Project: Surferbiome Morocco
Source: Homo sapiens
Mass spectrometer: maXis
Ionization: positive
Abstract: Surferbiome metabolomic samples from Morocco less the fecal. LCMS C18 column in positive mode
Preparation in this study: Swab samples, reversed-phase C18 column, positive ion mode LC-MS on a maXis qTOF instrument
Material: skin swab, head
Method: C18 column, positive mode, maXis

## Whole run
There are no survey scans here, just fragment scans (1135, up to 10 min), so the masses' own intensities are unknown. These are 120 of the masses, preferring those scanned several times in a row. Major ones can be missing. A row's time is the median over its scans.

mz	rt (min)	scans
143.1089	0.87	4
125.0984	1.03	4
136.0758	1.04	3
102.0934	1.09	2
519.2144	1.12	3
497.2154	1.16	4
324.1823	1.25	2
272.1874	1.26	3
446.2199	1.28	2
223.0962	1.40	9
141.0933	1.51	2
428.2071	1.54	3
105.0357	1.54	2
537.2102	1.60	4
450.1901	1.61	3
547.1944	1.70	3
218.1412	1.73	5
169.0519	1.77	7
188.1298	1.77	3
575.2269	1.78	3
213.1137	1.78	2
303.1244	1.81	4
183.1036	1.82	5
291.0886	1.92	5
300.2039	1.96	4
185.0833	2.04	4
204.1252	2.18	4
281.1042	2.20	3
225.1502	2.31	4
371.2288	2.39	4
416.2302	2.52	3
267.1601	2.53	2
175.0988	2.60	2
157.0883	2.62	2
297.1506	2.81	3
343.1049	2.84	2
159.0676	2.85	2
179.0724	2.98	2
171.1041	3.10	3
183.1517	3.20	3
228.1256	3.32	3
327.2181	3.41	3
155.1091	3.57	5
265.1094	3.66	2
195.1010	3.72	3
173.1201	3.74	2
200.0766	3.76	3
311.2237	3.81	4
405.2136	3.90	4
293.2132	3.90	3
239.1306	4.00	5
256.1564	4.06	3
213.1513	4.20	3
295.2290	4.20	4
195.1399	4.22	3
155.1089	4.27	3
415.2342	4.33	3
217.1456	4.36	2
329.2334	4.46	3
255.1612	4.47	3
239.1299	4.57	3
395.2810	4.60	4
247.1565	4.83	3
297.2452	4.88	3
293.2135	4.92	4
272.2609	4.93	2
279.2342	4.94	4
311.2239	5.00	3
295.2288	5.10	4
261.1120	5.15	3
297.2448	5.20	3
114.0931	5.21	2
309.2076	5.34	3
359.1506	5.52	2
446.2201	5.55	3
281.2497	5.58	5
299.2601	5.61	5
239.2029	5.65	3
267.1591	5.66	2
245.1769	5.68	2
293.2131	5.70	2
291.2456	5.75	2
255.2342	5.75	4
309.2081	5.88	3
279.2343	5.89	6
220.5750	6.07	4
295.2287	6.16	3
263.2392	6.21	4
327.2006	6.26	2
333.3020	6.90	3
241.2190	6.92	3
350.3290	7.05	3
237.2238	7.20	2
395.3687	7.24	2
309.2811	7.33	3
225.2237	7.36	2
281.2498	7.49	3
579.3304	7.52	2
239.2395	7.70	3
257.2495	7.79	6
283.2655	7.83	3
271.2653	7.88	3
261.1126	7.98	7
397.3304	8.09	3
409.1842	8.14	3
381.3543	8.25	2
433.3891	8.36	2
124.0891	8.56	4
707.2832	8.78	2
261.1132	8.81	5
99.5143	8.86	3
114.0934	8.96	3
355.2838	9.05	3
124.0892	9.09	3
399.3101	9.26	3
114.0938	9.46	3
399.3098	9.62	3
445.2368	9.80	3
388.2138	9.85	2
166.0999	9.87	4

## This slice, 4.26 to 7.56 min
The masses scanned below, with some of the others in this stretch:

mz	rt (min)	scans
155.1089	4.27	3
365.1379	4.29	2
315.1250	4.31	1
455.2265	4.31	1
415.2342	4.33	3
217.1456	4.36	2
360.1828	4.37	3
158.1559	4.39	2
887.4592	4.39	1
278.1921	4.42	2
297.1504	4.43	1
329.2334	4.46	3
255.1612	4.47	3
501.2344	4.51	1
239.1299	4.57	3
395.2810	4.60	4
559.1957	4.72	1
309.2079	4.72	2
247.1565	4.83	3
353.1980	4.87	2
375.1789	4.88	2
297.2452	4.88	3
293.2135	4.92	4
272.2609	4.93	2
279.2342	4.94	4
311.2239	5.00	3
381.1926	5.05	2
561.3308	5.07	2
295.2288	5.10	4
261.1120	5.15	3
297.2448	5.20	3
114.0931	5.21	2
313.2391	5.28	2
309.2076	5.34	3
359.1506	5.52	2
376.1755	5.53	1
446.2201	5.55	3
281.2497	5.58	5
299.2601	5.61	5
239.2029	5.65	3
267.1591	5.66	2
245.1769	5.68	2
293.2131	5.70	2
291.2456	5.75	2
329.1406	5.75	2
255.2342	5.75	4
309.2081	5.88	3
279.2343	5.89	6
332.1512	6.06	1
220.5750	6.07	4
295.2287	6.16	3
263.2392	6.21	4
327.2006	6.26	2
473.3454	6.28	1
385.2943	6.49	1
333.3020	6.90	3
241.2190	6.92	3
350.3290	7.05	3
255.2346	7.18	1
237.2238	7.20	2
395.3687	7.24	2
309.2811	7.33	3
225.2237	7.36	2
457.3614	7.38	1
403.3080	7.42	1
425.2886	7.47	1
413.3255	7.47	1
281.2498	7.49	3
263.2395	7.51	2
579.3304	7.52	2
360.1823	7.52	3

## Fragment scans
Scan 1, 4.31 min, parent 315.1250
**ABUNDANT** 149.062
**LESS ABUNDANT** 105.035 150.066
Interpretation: [M+H]+ of C18H18O5, probably Diethylene glycol dibenzoate, O=C(OCCOCCOC(=O)c1ccccc1)c1ccccc1. This scan alone may not settle the call. (p = 0.83).
Chance of each structure for C18H18O5 [M+H]+:
Diethylene glycol dibenzoate, O=C(OCCOCCOC(=O)c1ccccc1)c1ccccc1: 83%
something else: 17%

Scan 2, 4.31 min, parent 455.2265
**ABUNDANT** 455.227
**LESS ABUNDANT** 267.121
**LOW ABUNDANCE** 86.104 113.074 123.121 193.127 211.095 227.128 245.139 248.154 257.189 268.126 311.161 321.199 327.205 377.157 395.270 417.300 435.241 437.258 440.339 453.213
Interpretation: Best ion formula, uncertain: C21H36NaO9+. Another ion of the same compound would help confirm this.

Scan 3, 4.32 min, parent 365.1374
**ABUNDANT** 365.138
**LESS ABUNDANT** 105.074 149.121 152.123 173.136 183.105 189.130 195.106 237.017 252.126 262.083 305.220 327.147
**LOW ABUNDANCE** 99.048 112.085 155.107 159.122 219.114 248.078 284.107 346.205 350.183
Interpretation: Best ion formula, uncertain: C20H22NaO5+. Another ion of the same compound would help confirm this.

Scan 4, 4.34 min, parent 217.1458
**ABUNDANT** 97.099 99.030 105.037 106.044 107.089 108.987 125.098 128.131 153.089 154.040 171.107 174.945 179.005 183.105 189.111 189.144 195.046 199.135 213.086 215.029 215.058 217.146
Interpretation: Ion formula C11H21O4+; adduct and structure open. This scan alone may not settle the call. Much of the strong signal is not assigned to this ion.

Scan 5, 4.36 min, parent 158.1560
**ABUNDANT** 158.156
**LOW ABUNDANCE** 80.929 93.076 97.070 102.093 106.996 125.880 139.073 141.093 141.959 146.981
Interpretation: Best ion formula, uncertain: C9H20NO+. This spectrum alone may not be enough to confirm it.

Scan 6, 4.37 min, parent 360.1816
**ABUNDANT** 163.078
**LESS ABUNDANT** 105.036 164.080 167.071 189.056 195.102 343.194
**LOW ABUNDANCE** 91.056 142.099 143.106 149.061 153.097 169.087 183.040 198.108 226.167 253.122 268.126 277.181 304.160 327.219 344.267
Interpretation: Fragments: 189.056 C11H9O3+, 167.071 C9H11O3+, 163.078 C10H11O2+. Likely Di(propylene glycol) dibenzoate, CC(COCC(C)OC(=O)c1ccccc1)OC(=O)c1ccccc1 or a close isomer (C20H22O5, [M+NH4]+). (p = 0.70).
Chance of each structure for C20H22O5 [M+NH4]+:
Di(propylene glycol) dibenzoate, CC(COCC(C)OC(=O)c1ccccc1)OC(=O)c1ccccc1: 43%
2-(2-benzoyloxypropoxy)propyl benzoate, CC(COC(=O)c1ccccc1)OCC(C)OC(=O)c1ccccc1: 13%
something else: 44%

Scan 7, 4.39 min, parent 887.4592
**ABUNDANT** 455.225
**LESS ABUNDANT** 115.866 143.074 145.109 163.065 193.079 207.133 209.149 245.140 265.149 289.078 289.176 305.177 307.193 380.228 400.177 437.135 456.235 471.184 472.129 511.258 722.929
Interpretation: Best ion formula, uncertain: C42H72NaO18+.

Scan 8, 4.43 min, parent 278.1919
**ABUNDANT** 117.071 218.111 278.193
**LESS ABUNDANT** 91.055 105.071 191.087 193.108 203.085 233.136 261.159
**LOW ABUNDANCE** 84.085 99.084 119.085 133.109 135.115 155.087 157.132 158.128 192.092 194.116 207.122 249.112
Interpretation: Fragments: 233.136 C18H17+, 191.087 C15H11+, 117.071 C9H9+, 105.071 C8H9+. Ion formula C20H24N+; adduct and structure open.

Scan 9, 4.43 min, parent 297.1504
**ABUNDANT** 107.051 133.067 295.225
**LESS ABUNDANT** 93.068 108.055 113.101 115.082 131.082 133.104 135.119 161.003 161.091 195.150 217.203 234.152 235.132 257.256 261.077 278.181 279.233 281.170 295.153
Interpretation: Fragments: 135.119 C10H15+, 133.067 C9H9O+, 107.051 C7H7O+. Best ion formula, uncertain: C19H21O3+. Much of the strong signal is not assigned to this ion.

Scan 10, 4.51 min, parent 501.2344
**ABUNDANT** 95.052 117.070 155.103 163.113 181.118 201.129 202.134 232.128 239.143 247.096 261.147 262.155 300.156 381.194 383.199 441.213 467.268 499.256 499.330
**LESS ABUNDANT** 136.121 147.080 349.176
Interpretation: Precursor loses C2H4O2 to 441.213.

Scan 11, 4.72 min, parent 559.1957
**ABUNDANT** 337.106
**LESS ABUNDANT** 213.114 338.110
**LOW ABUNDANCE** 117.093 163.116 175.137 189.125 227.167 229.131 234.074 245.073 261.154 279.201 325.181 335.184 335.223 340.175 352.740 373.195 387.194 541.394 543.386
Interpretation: Low-mass fragments fit 117.093 C6H13O2+.

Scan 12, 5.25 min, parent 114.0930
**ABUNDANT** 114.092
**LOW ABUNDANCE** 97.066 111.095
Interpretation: Best ion formula, uncertain: C6H12NO+. This scan alone may not settle the call.

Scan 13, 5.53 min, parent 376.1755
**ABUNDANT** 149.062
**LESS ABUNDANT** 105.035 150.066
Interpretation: Best ion formula, uncertain: C20H26NO6+. Another ion of the same compound would help confirm this. (p = 0.74)

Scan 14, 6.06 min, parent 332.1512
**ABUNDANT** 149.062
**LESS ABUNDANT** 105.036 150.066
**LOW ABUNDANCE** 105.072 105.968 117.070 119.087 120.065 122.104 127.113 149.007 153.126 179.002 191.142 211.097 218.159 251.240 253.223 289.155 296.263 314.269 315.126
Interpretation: Best ion formula, uncertain: C18H22NO5+. (p = 0.79)

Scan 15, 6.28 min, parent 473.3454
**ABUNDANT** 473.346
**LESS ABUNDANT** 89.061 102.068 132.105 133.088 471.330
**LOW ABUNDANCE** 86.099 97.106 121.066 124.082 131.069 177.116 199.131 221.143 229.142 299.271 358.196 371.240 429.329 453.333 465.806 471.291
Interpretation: Low-mass fragments fit 89.061 C4H9O2+, 86.099 C5H12N+. Often a marker: 89.061 (polyethylene glycol unit), 86.099 (leucine or isoleucine immonium); isomers are possible.

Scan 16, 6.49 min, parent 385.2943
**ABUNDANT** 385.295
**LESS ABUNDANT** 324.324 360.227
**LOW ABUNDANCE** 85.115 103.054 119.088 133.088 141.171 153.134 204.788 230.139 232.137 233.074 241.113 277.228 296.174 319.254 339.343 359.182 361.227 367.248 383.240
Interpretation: Ion formula C20H42NaO5+; adduct and structure open. Another ion of the same compound would help confirm this.

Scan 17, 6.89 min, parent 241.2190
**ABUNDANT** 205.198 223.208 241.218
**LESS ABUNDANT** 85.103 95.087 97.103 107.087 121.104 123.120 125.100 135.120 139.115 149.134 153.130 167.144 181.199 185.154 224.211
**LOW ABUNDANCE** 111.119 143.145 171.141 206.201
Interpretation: C15H29O2+; most likely C15H28O2 as [M+H]+. No structure assigned. (p = 0.93)

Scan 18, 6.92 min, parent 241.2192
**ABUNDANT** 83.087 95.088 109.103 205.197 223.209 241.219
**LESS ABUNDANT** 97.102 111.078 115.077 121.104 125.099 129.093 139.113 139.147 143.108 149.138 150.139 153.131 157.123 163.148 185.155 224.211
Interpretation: Fragments: 223.209 C15H27O+, 205.197 C15H25+, 139.113 C9H15O+, 109.103 C8H13+, 95.088 C7H11+, 83.087 C6H11+. C15H29O2+; most likely C15H28O2 as [M+H]+. No structure assigned. (p = 0.92)

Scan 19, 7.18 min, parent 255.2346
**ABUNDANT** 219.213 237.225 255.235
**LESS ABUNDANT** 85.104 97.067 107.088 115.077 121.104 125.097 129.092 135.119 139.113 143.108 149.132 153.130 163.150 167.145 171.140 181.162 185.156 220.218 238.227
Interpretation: Peaks explained: 237.225 C16H29O+, 219.213 C16H27+. Ion formula C16H31O2+; adduct and structure open. (p = 1.00)

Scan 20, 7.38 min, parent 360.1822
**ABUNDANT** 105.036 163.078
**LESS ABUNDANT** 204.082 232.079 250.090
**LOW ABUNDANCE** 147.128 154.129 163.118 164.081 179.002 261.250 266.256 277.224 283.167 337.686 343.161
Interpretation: Assigned product ions: 163.078 C10H11O2+, 105.036 C7H5O+. Best ion formula, uncertain: C20H26NO5+. (p = 0.84)

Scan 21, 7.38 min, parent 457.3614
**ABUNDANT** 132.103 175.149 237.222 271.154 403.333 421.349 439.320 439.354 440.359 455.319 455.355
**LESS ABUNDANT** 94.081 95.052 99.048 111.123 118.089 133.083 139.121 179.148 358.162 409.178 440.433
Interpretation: Precursor loses H2O to 439.354, 3 H2O to 403.333. Low-mass fragments fit 95.052 C6H7O+.

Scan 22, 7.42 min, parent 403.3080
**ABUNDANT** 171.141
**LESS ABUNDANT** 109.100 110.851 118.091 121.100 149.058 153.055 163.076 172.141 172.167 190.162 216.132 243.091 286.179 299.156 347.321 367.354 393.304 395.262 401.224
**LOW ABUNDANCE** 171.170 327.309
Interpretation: Assigned product ions: 347.321 C20H43O4+, 171.141 C10H19O2+. Tentatively Triethylene glycol bis(2-ethylhexanoate), CCCCC(CC)C(=O)OCCOCCOCCOC(=O)C(CC)CCCC or a related isomer (C22H42O6, [M+H]+). Much of the strong signal is not assigned to this ion.

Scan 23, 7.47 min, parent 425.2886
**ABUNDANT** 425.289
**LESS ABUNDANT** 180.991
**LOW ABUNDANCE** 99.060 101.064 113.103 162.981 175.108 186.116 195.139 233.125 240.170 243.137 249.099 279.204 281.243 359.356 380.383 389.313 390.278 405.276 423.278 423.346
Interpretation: Elutes with scan 22, and together they fit one molecule, C22H42O6, as [M+H]+ there and [M+Na]+ here. Without that clue: Precursor loses HCl to 389.313.

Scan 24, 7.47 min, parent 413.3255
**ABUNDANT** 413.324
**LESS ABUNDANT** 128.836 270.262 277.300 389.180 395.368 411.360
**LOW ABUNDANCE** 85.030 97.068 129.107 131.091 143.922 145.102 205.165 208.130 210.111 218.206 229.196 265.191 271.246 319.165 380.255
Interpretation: Best ion formula, uncertain: C22H46NaO5+. Another ion of the same compound would help confirm this.

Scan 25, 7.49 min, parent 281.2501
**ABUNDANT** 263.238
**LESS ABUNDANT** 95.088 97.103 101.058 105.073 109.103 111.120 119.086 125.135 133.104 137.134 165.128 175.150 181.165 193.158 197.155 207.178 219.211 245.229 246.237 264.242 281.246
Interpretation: Ion formula C18H33O2+; adduct and structure open. (p = 1.00)

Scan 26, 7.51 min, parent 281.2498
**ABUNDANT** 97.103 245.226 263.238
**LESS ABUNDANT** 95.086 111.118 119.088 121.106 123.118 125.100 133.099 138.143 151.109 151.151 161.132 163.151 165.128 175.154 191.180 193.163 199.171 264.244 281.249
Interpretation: Fragment formulas: 263.238 C18H31O+, 245.226 C18H29+. Ion formula C18H33O2+; adduct and structure open. (p = 0.99)

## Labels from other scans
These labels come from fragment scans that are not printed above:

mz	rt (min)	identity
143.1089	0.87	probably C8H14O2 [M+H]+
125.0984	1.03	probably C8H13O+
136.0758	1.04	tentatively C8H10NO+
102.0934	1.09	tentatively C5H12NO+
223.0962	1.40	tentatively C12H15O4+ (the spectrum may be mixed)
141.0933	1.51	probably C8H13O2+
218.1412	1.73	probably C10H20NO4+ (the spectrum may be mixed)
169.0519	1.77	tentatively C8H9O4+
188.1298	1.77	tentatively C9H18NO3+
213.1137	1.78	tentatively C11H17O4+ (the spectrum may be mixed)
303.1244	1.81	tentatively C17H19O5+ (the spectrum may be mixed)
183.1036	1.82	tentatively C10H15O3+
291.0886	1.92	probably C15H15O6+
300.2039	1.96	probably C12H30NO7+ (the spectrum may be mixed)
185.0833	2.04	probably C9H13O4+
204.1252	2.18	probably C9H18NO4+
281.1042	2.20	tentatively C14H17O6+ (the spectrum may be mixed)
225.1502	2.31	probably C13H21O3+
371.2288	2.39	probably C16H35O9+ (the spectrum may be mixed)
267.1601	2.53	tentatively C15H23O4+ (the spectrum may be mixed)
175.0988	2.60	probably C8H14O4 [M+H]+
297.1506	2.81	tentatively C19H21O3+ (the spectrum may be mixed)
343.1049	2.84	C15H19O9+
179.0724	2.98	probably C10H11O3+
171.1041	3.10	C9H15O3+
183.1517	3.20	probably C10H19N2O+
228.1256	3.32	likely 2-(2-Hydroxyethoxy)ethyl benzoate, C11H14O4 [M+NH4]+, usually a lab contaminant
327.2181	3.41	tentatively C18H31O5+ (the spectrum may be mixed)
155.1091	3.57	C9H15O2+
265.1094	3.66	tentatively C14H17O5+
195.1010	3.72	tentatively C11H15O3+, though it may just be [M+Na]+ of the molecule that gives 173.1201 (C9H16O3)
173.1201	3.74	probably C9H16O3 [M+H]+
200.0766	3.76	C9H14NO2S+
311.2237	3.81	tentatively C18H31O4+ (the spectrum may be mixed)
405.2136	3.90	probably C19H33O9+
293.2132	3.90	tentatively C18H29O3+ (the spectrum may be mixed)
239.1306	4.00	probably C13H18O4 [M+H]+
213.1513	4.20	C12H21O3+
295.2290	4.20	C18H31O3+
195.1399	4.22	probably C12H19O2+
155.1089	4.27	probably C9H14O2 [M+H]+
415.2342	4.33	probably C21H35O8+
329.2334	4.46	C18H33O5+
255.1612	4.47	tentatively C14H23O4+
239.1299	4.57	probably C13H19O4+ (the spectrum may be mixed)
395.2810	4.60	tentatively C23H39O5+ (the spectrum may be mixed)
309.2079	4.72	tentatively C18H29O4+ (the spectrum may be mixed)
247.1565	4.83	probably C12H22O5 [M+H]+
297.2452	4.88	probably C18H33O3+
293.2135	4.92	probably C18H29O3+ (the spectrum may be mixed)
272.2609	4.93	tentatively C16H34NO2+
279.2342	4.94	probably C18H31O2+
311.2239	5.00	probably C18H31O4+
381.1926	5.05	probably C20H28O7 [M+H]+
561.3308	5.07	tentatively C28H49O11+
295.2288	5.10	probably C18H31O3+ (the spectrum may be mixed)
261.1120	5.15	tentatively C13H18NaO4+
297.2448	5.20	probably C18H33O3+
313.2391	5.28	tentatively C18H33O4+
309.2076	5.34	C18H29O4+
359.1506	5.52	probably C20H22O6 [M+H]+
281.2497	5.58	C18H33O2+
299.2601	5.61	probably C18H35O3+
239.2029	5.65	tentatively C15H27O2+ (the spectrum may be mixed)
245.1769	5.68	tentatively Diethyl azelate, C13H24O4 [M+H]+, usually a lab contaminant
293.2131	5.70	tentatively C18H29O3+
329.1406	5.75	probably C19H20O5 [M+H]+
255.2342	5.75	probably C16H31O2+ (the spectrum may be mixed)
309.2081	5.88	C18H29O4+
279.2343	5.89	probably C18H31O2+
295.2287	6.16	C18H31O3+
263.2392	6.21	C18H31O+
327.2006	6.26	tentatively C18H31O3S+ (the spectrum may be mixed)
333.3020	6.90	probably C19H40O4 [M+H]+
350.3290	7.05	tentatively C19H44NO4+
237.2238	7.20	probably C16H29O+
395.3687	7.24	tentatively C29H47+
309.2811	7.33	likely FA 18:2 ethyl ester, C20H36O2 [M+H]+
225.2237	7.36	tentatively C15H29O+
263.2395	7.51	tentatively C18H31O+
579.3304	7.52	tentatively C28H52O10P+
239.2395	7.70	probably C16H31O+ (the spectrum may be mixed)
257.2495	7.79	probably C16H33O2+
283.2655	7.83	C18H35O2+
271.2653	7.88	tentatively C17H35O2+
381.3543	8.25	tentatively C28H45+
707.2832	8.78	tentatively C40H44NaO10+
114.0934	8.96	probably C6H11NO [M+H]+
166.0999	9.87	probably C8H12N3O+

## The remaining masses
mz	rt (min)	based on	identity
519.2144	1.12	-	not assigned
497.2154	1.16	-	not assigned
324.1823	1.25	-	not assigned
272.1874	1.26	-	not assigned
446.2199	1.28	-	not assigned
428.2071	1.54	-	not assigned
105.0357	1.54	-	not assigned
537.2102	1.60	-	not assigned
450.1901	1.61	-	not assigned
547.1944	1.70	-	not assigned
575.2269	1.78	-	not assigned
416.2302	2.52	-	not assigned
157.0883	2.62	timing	probably [M+H-H2O]+ of the molecule that gives 175.0988 (C8H14O4)
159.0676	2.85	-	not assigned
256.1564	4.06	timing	probably [M+NH4]+ of the molecule that gives 239.1306 (C13H18O4)
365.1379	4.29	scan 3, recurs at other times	tentatively C20H22NaO5+ (perhaps background, or a peak's tail)
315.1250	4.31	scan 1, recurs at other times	likely Diethylene glycol dibenzoate, C18H18O5 [M+H]+, usually a lab contaminant (perhaps background, or a peak's tail)
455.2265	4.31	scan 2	tentatively C21H36NaO9+
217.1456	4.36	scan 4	probably C11H21O4+ (the spectrum may be mixed)
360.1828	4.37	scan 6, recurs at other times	likely Di(propylene glycol) dibenzoate or an isomer, C20H22O5 [M+NH4]+, usually a lab contaminant (perhaps background, or a peak's tail)
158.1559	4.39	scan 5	tentatively C9H20NO+
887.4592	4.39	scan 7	tentatively C42H72NaO18+
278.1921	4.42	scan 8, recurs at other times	probably C20H24N+ (perhaps background, or a peak's tail)
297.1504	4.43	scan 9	tentatively C19H21O3+ (the spectrum may be mixed)
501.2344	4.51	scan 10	not assigned
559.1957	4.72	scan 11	not assigned
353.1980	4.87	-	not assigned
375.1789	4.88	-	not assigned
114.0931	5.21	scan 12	tentatively C6H12NO+
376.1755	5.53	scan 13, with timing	probably [M+NH4]+ of the molecule that gives 359.1506 (C20H22O6)
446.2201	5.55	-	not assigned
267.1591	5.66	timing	probably [M+Na]+ of the molecule that gives 245.1769 (tentatively Diethyl azelate), usually a lab contaminant
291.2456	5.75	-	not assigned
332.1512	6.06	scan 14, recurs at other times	tentatively C18H22NO5+ (perhaps background, or a peak's tail)
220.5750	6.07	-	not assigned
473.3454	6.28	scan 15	not assigned
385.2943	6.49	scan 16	probably C20H42NaO5+
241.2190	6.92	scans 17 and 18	probably C15H28O2 [M+H]+
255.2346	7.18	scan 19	C16H31O2+
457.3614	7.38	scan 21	not assigned
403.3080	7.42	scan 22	tentatively Triethylene glycol bis(2-ethylhexanoate) or an isomer, C22H42O6 [M+H]+ (the spectrum may be mixed), usually a lab contaminant
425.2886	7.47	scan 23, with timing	probably [M+Na]+ of the molecule that gives 403.3080 (tentatively Triethylene glycol bis(2-ethylhexanoate) or an isomer), usually a lab contaminant
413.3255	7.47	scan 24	tentatively C22H46NaO5+
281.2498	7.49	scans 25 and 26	C18H33O2+
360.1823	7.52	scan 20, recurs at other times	tentatively C20H26NO5+ (perhaps background, or a peak's tail)
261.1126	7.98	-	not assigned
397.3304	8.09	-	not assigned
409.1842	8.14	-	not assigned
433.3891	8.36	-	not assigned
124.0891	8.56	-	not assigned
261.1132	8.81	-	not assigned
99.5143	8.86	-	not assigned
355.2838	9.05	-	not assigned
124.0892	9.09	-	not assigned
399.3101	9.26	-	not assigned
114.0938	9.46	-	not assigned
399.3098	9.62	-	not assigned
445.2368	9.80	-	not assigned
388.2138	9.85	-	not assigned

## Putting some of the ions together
- At 2.60 min, 2 masses probably come from one molecule, C8H14O4: 175.0988 [M+H]+ and 157.0883 [M+H-H2O]+.
- At 4.00 min, 2 masses probably come from one molecule, C13H18O4: 239.1306 [M+H]+ and 256.1564 [M+NH4]+.
- At 5.52 min, 2 masses probably come from one molecule, C20H22O6: 359.1506 [M+H]+ and 376.1755 [M+NH4]+.
- At 5.68 min, 2 masses probably come from one molecule, tentatively Diethyl azelate (C13H24O4), usually a lab contaminant: 245.1769 [M+H]+ and 267.1591 [M+Na]+.
- At 7.42 min, 2 masses probably come from one molecule, tentatively Triethylene glycol bis(2-ethylhexanoate) or an isomer (C22H42O6), usually a lab contaminant: 403.3080 [M+H]+ and 425.2886 [M+Na]+.